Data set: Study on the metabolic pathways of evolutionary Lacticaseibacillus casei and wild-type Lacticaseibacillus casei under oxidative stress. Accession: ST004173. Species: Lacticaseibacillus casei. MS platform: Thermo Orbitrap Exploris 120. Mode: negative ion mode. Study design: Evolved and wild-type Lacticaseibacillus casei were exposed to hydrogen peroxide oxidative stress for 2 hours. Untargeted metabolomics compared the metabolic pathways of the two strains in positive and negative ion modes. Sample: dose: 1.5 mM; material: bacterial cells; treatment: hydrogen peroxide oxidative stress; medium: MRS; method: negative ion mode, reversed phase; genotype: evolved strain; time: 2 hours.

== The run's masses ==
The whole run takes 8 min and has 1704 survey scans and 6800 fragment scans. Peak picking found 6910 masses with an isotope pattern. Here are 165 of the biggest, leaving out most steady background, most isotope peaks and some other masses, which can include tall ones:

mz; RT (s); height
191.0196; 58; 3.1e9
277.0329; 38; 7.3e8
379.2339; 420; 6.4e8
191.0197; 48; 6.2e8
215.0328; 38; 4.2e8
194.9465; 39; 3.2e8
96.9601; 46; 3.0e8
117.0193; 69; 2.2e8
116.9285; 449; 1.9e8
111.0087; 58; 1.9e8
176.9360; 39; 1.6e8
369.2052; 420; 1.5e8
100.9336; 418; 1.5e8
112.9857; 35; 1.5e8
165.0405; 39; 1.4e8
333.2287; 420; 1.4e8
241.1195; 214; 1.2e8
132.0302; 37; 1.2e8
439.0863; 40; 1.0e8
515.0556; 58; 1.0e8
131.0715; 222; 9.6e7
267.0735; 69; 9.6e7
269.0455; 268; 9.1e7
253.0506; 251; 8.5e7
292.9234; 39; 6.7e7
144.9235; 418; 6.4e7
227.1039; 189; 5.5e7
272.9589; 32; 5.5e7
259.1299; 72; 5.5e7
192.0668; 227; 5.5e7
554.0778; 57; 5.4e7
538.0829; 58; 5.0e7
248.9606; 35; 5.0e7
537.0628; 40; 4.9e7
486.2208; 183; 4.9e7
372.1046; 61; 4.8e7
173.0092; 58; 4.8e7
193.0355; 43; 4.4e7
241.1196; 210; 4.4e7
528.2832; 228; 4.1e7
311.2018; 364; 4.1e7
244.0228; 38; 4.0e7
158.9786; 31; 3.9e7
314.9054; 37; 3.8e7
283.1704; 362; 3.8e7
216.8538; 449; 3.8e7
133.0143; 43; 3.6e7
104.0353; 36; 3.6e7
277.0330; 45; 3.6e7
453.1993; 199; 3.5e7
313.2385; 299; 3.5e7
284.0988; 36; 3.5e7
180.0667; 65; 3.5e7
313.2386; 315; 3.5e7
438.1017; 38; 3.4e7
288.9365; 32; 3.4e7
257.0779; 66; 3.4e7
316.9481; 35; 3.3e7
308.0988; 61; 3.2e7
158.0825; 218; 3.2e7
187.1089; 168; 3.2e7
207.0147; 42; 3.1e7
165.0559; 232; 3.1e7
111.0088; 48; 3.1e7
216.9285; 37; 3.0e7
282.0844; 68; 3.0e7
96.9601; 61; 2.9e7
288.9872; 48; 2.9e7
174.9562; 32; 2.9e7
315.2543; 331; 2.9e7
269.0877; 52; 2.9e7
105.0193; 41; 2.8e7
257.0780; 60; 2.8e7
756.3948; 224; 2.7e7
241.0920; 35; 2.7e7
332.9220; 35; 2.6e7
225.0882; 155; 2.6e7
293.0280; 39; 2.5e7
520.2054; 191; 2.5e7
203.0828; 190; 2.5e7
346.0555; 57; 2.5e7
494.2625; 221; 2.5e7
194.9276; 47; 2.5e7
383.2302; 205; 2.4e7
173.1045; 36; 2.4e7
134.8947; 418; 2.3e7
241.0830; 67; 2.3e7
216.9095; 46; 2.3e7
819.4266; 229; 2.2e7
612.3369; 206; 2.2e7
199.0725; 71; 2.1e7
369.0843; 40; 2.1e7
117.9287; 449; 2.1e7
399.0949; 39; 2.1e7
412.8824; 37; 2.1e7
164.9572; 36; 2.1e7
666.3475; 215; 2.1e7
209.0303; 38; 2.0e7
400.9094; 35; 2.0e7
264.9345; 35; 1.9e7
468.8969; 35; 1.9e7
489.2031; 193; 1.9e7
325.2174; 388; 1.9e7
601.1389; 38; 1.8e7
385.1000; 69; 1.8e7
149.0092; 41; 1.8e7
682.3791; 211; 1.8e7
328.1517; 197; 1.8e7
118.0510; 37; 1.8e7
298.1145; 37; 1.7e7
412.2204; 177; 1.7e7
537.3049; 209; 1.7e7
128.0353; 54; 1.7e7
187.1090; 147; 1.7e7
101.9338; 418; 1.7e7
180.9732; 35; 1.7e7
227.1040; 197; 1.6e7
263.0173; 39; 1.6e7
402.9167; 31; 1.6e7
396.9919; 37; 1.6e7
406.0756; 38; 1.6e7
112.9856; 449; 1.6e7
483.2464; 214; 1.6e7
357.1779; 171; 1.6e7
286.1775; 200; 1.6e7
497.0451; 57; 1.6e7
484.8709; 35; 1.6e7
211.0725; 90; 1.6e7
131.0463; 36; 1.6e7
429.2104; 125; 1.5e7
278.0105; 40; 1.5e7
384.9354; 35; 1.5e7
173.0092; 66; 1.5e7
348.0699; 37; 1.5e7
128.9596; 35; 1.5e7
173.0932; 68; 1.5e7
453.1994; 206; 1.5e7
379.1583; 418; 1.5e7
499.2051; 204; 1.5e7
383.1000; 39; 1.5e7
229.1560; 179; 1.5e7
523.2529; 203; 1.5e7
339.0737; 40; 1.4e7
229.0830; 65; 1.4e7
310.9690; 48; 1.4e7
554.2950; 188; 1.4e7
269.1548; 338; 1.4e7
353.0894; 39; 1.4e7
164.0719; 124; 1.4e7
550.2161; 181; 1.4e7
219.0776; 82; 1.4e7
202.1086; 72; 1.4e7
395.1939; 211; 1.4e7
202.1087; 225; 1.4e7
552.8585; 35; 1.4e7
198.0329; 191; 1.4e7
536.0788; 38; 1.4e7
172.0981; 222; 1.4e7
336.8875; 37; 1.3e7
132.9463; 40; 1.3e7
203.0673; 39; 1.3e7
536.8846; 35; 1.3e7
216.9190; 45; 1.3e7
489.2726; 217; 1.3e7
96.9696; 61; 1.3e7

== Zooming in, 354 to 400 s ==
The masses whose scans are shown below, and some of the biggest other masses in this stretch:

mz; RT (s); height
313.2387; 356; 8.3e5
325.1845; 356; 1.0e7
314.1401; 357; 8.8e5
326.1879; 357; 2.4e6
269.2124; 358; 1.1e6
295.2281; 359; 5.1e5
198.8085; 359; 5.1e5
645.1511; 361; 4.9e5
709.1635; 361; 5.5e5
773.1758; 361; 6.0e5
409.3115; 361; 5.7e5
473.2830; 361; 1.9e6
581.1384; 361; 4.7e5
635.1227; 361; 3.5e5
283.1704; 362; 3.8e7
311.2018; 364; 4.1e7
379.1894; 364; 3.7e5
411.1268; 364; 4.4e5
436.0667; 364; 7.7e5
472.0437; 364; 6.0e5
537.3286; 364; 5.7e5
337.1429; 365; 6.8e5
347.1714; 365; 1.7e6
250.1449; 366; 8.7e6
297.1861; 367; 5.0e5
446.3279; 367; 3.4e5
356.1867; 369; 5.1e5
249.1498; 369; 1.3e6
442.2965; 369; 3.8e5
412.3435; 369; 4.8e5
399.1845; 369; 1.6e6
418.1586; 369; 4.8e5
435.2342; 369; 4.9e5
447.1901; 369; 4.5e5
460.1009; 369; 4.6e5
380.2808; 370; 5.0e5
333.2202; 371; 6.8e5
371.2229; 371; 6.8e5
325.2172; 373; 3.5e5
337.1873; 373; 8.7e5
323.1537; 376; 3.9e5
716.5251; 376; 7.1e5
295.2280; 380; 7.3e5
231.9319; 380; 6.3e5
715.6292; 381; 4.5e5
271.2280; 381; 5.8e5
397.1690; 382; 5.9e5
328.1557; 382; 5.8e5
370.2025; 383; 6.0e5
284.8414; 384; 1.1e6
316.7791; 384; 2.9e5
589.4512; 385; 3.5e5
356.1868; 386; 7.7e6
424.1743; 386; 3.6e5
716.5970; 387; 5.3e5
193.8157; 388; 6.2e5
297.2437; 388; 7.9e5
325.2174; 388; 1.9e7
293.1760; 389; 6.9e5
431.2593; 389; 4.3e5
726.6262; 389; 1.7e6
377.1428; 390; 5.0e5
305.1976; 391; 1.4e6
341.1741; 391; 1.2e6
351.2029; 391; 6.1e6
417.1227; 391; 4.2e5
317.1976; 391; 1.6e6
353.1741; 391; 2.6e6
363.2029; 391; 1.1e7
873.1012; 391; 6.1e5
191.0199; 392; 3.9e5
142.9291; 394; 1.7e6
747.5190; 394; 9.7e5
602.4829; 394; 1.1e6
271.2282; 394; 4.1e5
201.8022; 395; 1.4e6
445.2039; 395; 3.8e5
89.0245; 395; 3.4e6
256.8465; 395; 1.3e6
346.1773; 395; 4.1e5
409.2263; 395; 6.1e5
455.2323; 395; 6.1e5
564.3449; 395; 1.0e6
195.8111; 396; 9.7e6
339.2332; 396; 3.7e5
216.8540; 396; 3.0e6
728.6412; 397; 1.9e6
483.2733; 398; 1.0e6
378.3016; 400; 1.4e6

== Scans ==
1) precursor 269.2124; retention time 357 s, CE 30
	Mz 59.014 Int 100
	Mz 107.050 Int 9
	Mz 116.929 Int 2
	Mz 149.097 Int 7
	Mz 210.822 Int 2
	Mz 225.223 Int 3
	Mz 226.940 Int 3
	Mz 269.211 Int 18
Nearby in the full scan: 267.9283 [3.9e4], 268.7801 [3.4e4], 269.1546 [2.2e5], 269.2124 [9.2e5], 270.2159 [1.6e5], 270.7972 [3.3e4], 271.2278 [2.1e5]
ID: C16H29O3-; most likely C16H30O3 as [M-H]-. No structure assigned.
Peak formulas, by exact mass: 59.014 C2H3O2-; 107.050 C7H7O-; 269.211 C16H29O3- (precursor)

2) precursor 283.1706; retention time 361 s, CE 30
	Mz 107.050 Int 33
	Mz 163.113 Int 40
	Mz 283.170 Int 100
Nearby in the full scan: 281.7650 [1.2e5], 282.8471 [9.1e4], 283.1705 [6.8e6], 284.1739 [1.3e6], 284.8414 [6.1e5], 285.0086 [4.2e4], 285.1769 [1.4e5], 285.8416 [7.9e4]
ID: C19H23O2-; most likely C19H24O2 as [M-H]-. No structure assigned.
Possible structures for C19H24O2 [M-H]- (probability): Cc1ccc(O)c(Cc2cc(C)cc(C(C)(C)C)c2O)c1: 0.47; something else: 0.53
Peak formulas, by exact mass: 107.050 C7H7O- loss of C12H16O; 163.113 C11H15O- loss of C8H8O; 283.170 C19H23O2- (precursor)

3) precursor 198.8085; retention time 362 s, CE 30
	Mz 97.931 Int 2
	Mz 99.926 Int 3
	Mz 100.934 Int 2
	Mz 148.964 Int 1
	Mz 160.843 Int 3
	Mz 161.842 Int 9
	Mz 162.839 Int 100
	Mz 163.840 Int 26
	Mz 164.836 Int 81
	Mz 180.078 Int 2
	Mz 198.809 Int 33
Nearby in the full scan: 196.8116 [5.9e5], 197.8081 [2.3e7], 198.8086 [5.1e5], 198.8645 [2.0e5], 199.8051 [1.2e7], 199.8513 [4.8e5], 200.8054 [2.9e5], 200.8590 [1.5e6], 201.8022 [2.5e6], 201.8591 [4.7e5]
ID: Likely inorganic or metal-containing ion.

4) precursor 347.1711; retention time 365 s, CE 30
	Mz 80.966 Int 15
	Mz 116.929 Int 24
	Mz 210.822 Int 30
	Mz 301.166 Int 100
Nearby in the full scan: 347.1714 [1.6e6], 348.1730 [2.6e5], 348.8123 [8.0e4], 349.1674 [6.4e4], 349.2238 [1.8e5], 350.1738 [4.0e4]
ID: The ion is C16H27O8-.
Peak formulas, by exact mass: 301.166 C15H25O6- loss of CH2O2

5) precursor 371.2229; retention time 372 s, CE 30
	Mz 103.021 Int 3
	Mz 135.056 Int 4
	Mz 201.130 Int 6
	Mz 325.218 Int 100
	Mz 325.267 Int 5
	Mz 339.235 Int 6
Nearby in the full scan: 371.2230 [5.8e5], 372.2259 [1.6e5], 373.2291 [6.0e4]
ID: The ion is C23H31O4-.
Peak formulas, by exact mass: 325.218 C22H29O2- loss of CH2O2

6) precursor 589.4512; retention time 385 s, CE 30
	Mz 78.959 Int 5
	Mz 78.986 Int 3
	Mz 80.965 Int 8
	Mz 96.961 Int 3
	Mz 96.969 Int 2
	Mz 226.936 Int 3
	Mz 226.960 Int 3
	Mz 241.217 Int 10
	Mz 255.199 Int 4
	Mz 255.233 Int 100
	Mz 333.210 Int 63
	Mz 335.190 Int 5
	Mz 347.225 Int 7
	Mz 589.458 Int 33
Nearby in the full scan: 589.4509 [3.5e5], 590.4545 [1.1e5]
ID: Tentative formulas, best first: C33H65O6S- 0.21; C35H62N2O3P- 0.16.

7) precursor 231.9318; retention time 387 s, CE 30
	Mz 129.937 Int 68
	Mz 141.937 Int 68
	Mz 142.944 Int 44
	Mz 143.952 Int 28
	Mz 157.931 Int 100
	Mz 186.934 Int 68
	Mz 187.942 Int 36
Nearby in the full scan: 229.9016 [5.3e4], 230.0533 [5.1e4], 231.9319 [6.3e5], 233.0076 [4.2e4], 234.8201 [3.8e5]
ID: Likely inorganic or metal-containing ion.

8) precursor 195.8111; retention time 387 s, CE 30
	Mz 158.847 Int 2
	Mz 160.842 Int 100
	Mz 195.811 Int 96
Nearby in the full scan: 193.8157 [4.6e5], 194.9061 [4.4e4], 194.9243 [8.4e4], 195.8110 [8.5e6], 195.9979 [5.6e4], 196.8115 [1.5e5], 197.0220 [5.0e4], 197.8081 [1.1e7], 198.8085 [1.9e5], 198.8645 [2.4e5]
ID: Likely inorganic or metal-containing ion.

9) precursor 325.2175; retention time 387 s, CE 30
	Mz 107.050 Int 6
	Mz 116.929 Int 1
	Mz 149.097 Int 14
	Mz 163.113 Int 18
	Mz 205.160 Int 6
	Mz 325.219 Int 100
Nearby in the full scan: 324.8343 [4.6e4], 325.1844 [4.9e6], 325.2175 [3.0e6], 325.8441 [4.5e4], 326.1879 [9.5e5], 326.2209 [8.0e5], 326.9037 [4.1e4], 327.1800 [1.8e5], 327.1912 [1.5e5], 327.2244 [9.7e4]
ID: Tentative formulas, best first: C22H29O2- 0.93. If right, neutral C22H30O2, [M-H]-. If C22H29O2-: fragment formulas: 205.160 C14H21O-, 163.113 C11H15O-, 149.097 C10H13O-, 107.050 C7H7O-. The spectrum may be mixed.

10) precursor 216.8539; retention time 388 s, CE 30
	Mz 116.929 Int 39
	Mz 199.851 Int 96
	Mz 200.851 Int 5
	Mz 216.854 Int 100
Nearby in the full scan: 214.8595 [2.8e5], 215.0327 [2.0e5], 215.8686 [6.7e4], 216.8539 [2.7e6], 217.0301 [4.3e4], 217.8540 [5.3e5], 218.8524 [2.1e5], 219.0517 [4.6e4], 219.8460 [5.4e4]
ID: Likely inorganic or metal-containing ion.

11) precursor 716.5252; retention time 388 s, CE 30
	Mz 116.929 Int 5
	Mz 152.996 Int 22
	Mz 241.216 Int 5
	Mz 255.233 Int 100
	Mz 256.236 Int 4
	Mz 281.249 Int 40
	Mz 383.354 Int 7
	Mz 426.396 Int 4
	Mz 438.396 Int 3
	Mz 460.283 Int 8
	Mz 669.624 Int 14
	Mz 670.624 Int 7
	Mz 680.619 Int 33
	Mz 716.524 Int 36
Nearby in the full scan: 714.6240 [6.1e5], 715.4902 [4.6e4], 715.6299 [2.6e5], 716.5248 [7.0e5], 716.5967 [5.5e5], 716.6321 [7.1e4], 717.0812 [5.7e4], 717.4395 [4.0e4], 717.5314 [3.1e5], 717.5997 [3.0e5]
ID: C39H75NO8P-; most likely C39H76NO8P as [M-H]-. No structure assigned. Class: Glycerophospholipids.
Possible structures for C39H76NO8P [M-H]- (probability): LNAPE 16:0/N-18:1, CCCCCCCCC=CCCCCCCCC(=O)NCCOP(=O)(O)OCC(O)COC(=O)CCCCCCCCCCCCCCC: 0.24; CCCCCCC=CCCCCCCCCCC(=O)OCC(O)COP(=O)(O)OCCNC(=O)CCCCCCCCCCCCCCC: 0.03; something else: 0.73
Peak formulas, by exact mass: 152.996 C3H6O5P-; 255.233 C16H31O2-; 281.249 C18H33O2-; 383.354 C24H47O3-; 426.396 C26H52NO3-; 460.283 C23H43NO6P-; 716.524 C39H75NO8P- (precursor)

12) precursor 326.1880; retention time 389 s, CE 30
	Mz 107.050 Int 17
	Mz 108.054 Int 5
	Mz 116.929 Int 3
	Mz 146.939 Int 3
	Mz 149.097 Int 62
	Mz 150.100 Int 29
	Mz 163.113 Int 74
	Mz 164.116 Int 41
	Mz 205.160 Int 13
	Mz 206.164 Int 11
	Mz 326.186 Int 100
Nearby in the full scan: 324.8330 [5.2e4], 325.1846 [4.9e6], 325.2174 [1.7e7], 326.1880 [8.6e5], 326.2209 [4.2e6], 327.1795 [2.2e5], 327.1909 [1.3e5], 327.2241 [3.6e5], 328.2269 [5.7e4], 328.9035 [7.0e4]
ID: C18H29O3S-; most likely C18H30O3S as [M-H]-. No structure assigned. The selected precursor is its M+1 isotope peak. The spectrum may be mixed.

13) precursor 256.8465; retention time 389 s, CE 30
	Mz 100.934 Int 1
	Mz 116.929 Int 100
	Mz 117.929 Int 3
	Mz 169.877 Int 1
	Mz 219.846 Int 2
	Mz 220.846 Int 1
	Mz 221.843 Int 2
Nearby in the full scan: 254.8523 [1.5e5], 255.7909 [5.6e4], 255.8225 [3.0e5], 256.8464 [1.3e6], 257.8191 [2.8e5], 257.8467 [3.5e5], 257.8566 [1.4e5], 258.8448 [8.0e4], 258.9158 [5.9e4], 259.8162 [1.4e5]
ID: Likely inorganic or metal-containing ion.

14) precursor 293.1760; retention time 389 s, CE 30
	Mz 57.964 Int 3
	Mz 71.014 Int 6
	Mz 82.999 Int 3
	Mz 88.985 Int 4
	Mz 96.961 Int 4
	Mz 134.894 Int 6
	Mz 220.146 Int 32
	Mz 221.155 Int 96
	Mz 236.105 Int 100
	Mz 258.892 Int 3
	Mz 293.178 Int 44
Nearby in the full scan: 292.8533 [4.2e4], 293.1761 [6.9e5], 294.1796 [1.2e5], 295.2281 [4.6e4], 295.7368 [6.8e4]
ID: The ion is C17H25O4-.
Peak formulas, by exact mass: 71.014 C3H3O2-; 220.146 C14H20O2-•; 221.155 C14H21O2- loss of C3H4O2; 236.105 C13H16O4-•; 293.178 C17H25O4- (precursor)

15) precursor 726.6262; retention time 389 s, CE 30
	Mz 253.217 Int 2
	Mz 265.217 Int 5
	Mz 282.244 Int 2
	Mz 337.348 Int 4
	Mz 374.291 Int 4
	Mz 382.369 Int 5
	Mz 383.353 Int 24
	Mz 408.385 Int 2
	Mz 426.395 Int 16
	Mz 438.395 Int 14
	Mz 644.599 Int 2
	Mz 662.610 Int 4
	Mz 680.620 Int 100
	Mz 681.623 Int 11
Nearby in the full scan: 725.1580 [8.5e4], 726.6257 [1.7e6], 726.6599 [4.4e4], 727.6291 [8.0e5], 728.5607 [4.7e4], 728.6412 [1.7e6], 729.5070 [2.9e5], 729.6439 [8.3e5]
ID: The ion is C43H84NO7-. Class: Sphingolipids.
Peak formulas, by exact mass: 265.217 C17H29O2-; 337.348 C23H45O-; 374.291 C20H40NO5-; 382.369 C24H48NO2-; 383.353 C24H47O3-; 426.395 C26H52NO3-; 438.395 C27H52NO3-; 680.620 C42H82NO5- loss of CH2O2

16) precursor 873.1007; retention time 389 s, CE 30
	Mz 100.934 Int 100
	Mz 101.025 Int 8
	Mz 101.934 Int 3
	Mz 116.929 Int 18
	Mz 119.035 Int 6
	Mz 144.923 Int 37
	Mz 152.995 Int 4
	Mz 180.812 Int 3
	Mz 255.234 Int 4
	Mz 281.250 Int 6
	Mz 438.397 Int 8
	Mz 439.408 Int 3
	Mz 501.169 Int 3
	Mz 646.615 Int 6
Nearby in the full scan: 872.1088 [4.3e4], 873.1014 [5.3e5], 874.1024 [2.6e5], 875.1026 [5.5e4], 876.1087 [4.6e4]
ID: Small ions: 119.035 C4H7O4-, 101.025 C4H5O3-.

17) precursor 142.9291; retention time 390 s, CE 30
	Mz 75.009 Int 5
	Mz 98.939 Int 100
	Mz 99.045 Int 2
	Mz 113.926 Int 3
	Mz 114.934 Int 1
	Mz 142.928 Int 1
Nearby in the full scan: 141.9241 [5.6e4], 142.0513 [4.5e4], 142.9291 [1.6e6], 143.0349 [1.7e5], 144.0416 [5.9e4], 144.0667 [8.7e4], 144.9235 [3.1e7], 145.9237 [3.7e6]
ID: Likely inorganic or metal-containing ion.

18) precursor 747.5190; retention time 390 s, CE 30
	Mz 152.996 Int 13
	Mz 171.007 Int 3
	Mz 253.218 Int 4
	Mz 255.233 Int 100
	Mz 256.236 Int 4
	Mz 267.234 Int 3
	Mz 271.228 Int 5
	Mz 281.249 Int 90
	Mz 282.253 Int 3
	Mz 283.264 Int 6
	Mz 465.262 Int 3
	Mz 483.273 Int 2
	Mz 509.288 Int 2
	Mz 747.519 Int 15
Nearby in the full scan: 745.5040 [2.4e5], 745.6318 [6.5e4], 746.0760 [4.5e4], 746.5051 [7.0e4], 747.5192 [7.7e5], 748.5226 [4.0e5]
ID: Fragments are those of a phosphatidylglycerol (or its isomer BMP). Mass fits PG 16:0_18:1, C40H77O10P, as [M-H]-.
Peak formulas, by exact mass: 152.996 C3H6O5P-; 255.233 C16H31O2-; 271.228 C16H31O3-; 281.249 C18H33O2-; 283.264 C18H35O2-; 747.519 C40H76O10P- (precursor)

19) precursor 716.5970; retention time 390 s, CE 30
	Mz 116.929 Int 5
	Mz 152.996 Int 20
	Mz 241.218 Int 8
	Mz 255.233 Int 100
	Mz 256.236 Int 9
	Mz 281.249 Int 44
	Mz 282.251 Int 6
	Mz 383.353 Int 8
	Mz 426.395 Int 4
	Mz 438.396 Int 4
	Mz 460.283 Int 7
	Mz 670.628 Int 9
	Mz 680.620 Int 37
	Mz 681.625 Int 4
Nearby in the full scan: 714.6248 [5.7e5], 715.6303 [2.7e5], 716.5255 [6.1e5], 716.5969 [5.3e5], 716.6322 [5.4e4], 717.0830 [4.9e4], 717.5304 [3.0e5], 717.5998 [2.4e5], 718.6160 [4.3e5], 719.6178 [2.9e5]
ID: C42H83ClNO5-; most likely C42H83NO5 as [M+Cl]-. No structure assigned. The spectrum may be mixed.
Peak formulas, by exact mass: 152.996 C4H6ClO4-; 241.218 C15H29O2-; 255.233 C16H31O2-; 281.249 C18H33O2-; 383.353 C24H47O3-; 426.395 C26H52NO3-; 680.620 C42H82NO5- loss of HCl

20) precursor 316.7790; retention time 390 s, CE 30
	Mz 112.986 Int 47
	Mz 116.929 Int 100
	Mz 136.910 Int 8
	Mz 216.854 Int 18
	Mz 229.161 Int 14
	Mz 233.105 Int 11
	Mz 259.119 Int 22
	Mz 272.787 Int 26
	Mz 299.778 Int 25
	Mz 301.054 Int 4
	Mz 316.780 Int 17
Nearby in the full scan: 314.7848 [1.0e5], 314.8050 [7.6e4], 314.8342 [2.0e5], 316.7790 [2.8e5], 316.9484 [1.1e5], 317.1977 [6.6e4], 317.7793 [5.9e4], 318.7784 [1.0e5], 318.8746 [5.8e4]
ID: Likely inorganic or metal-containing ion.

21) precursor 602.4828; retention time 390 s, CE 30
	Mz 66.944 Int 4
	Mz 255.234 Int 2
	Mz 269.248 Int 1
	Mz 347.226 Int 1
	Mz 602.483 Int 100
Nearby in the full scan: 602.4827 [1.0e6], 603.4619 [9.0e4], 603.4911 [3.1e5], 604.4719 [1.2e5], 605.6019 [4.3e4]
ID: Ion formula probably C34H68NO5S-.

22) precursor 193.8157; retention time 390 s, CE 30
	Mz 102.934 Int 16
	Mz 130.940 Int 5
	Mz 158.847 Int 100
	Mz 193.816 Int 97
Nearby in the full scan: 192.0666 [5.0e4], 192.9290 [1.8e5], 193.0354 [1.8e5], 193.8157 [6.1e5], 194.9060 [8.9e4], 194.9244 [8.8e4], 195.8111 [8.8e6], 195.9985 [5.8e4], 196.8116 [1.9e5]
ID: Likely inorganic or metal-containing ion.

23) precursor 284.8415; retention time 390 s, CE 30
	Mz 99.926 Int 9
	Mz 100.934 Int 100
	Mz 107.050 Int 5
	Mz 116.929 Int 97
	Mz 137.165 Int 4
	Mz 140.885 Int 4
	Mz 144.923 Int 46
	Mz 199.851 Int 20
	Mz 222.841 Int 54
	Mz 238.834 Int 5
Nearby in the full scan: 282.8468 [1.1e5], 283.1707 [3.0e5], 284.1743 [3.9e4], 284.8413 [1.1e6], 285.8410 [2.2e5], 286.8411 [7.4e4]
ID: Likely inorganic or metal-containing ion.

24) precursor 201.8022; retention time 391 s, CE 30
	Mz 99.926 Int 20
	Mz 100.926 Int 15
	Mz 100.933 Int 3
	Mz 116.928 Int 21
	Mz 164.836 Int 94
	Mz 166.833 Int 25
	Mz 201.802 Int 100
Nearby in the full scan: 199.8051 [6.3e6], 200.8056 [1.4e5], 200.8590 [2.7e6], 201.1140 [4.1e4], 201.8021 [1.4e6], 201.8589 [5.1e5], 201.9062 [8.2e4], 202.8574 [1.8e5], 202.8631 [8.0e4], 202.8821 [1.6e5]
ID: Likely inorganic or metal-containing ion.

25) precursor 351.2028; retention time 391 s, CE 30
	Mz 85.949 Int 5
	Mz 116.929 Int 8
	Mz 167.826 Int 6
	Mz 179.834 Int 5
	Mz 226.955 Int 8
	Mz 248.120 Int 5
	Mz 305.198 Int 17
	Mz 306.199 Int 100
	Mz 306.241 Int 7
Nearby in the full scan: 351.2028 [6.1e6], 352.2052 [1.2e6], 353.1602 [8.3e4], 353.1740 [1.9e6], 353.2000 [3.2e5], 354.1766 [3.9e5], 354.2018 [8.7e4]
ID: The ion is C16H31O8-. A better scan would help confirm this. Some main peaks are unassigned, so the spectrum may be mixed.

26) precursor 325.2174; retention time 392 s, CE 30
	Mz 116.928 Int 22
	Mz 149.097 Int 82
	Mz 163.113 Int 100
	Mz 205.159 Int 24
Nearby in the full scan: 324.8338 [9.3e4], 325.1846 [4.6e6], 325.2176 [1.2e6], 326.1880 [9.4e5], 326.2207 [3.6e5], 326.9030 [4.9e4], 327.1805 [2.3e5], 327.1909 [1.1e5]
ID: C22H29O2-; most likely C22H30O2 as [M-H]-. No structure assigned.
Possible structures for C22H30O2 [M-H]- (probability): Cc1cc(Cc2cc(C)cc(C(C)(C)C)c2O)c(O)c(C(C)C)c1: 0.15; 2,4-ditert-butyl-6-[(2-hydroxy-5-methylphenyl)methyl]phenol, Cc1ccc(O)c(Cc2cc(C(C)(C)C)cc(C(C)(C)C)c2O)c1: 0.06; 2,6-ditert-butyl-4-[(2-hydroxy-5-methylphenyl)methyl]phenol, Cc1ccc(O)c(Cc2cc(C(C)(C)C)c(O)c(C(C)(C)C)c2)c1: 0.03; something else: 0.76
Peak formulas, by exact mass: 149.097 C10H13O- loss of C12H16O; 163.113 C11H15O- loss of C11H14O

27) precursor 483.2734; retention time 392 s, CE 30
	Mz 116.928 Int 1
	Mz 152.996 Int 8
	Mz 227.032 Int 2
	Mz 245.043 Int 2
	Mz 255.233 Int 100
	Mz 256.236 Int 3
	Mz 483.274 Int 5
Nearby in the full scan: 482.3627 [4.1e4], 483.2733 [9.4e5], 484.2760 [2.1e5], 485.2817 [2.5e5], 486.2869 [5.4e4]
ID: Level 3: LPG 16:0 | C22H45O9P | [M-H]-.
Peak formulas, by exact mass: 152.996 C3H6O5P-; 255.233 C16H31O2-; 483.274 C22H44O9P- (precursor)

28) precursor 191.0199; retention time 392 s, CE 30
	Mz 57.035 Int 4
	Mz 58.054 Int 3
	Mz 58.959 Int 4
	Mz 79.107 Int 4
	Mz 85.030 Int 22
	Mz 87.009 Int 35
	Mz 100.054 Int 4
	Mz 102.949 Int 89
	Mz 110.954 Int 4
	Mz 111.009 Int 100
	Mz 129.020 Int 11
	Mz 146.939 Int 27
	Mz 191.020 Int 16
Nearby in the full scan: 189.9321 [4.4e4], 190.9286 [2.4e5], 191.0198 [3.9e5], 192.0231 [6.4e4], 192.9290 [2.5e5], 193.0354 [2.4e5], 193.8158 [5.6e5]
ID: Neutral formula C6H8O7 ([M-H]-); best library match Citric acid, SMILES C(O)(CC(=O)O)(CC(=O)O)C(=O)O. Regioisomers cannot be ruled out by MS2.
Peak formulas, by exact mass: 57.035 C3H5O- loss of C3H2O6; 85.030 C4H5O2- loss of C2H2O5; 87.009 C3H3O3- loss of C3H4O4; 111.009 C5H3O3- loss of CH4O4; 129.020 C5H5O4- loss of CH2O3; 191.020 C6H7O7- (precursor)

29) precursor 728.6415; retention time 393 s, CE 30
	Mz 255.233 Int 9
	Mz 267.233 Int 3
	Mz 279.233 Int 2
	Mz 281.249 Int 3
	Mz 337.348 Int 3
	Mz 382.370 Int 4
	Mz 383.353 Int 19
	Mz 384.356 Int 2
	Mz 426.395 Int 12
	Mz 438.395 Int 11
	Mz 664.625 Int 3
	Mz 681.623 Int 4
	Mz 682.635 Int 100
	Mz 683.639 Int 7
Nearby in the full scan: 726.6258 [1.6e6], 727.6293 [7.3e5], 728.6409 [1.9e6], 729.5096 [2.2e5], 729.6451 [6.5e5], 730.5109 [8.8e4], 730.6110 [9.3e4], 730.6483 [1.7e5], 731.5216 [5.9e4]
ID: The ion is C43H86NO7-. Class: Sphingolipids.
Peak formulas, by exact mass: 255.233 C16H31O2-; 382.370 C24H48NO2-; 383.353 C24H47O3-; 426.395 C26H52NO3-; 438.395 C27H52NO3-; 682.635 C42H84NO5- loss of CH2O2

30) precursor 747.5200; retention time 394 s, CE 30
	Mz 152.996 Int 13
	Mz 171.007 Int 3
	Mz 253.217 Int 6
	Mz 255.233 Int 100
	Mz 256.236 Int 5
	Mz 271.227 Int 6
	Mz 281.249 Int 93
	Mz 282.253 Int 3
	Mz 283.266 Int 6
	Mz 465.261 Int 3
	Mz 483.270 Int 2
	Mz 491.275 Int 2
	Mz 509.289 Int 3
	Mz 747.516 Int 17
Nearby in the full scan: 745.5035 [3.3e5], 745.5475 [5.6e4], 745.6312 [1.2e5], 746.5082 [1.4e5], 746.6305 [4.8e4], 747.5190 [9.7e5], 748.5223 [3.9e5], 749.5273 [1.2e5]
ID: Lipid: PG 16:0_18:1 (C40H77O10P, [M-H]-). Double-bond positions are not determined.
Peak formulas, by exact mass: 152.996 C3H6O5P-; 253.217 C16H29O2-; 255.233 C16H31O2-; 281.249 C18H33O2-; 747.516 C40H76O10P- (precursor)

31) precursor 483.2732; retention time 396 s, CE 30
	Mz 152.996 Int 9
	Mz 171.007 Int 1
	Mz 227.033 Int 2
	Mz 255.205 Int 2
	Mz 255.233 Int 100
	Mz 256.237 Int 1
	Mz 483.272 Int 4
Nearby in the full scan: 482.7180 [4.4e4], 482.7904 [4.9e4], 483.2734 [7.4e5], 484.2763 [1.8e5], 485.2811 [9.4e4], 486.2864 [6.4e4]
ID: [M-H]- of LPG 16:0, C22H45O9P (rule-based lipid annotation). Branching and the place of the chain on the backbone are not determined.
Peak formulas, by exact mass: 152.996 C3H6O5P-; 255.233 C16H31O2-; 483.272 C22H44O9P- (precursor)

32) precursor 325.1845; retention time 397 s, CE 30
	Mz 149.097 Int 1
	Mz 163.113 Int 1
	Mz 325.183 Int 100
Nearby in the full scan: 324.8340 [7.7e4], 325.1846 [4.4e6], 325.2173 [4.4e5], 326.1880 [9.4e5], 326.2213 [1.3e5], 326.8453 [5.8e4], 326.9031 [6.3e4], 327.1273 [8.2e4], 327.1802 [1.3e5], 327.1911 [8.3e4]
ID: The ion is C18H29O3S-.
Peak formulas, by exact mass: 149.097 C10H13O- loss of C8H16O2S; 163.113 C11H15O- loss of C7H14O2S; 325.183 C18H29O3S- (precursor)

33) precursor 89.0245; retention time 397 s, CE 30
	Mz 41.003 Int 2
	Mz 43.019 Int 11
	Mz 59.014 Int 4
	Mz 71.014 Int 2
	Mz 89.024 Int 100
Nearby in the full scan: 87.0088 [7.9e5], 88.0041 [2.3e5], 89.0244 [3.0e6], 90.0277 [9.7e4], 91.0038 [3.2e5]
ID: The ion is C3H5O3-. Possibly formed in the source.
Peak formulas, by exact mass: 41.003 C2HO- loss of CH4O2; 43.019 C2H3O- loss of CH2O2; 59.014 C2H3O2- loss of CH2O; 71.014 C3H3O2- loss of H2O; 89.024 C3H5O3- (precursor)

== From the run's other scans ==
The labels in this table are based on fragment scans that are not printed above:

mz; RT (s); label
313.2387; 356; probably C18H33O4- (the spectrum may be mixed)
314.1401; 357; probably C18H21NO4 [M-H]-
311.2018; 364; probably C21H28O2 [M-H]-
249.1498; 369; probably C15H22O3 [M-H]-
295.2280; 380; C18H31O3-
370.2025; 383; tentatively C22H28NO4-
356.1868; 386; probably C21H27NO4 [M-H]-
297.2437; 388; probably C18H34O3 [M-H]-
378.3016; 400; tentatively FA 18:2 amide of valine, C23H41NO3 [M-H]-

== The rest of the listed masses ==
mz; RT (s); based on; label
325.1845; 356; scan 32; C18H29O3S-
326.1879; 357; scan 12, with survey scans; probably an isotope peak of 325.1845
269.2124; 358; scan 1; probably C16H30O3 [M-H]-
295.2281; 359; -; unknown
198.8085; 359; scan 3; probably an inorganic or metal-containing ion
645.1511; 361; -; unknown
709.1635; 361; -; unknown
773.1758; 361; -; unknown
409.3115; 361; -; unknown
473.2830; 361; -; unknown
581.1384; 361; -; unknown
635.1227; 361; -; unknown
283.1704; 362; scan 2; probably C19H24O2 [M-H]-
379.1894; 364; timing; probably [M-H+HCOONa]- of the molecule that gives 311.2018 (C21H28O2)
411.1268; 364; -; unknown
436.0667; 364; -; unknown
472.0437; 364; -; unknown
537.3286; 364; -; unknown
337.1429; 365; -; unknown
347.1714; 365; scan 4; C16H27O8-
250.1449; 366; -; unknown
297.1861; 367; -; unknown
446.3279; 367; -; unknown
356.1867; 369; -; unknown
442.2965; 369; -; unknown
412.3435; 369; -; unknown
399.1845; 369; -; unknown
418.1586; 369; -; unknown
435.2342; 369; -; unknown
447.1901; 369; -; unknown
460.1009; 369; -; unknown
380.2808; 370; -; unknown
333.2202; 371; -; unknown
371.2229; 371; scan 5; C23H31O4-
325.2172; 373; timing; probably an in-source fragment of the molecule that gives 371.2229 (C23H31O4-)
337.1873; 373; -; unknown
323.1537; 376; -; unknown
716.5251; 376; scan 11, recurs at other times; probably C39H76NO8P [M-H]- (perhaps background, or a peak's tail)
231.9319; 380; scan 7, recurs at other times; probably an inorganic or metal-containing ion (perhaps background, or a peak's tail)
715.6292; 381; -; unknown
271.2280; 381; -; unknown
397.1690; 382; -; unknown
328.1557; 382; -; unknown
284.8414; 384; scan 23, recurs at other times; probably an inorganic or metal-containing ion (perhaps background, or a peak's tail)
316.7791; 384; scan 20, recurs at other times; probably an inorganic or metal-containing ion (perhaps background, or a peak's tail)
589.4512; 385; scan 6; unknown
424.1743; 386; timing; probably [M-H+HCOONa]- of the molecule that gives 356.1868 (C21H27NO4)
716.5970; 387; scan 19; probably C42H83NO5 [M+Cl]- (the spectrum may be mixed)
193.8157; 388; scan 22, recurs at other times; probably an inorganic or metal-containing ion (perhaps background, or a peak's tail)
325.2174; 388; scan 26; probably C22H30O2 [M-H]-
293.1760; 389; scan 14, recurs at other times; C17H25O4- (perhaps background, or a peak's tail)
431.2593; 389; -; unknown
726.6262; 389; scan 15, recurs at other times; C43H84NO7- (perhaps background, or a peak's tail)
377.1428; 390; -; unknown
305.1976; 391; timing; probably [M-H]- of the molecule that gives 351.2029 (C15H30O6)
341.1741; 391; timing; probably [M+Cl]- of the molecule that gives 351.2029 (C15H30O6)
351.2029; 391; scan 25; probably C16H31O8- (the spectrum may be mixed), which with 305.1976 and 341.1741 fits [M+HCOO]- of C15H30O6
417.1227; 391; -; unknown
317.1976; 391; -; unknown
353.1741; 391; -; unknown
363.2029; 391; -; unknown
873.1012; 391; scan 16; unknown
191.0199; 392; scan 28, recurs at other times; putatively Citric acid, C6H8O7 [M-H]- (perhaps background, or a peak's tail)
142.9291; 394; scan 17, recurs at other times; probably an inorganic or metal-containing ion (perhaps background, or a peak's tail)
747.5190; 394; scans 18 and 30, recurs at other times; PG 16:0_18:1 or its isomer BMP, C40H77O10P [M-H]- (perhaps background, or a peak's tail)
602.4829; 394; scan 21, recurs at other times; tentatively C34H68NO5S- (perhaps background, or a peak's tail)
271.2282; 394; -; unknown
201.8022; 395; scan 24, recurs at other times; probably an inorganic or metal-containing ion (perhaps background, or a peak's tail)
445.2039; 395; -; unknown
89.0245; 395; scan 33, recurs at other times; C3H5O3- (perhaps background, or a peak's tail)
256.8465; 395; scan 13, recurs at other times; probably an inorganic or metal-containing ion (perhaps background, or a peak's tail)
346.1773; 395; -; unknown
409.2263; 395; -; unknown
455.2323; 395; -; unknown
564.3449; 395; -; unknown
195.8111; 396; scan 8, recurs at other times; probably an inorganic or metal-containing ion (perhaps background, or a peak's tail)
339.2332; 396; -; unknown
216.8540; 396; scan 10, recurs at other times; probably an inorganic or metal-containing ion (perhaps background, or a peak's tail)
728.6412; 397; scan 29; C43H86NO7-
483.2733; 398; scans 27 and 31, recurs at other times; LPG 16:0, C22H45O9P [M-H]- (perhaps background, or a peak's tail)

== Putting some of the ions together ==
- At 364 s, 2 masses probably come from one molecule, C21H28O2: 311.2018 [M-H]- and 379.1894 [M-H+HCOONa]-.
- At 386 s, 2 masses probably come from one molecule, C21H27NO4: 356.1868 [M-H]- and 424.1743 [M-H+HCOONa]-.
- At 391 s, 3 masses probably come from one molecule, C15H30O6: 351.2029 [M+HCOO]-, 305.1976 [M-H]- and 341.1741 [M+Cl]-.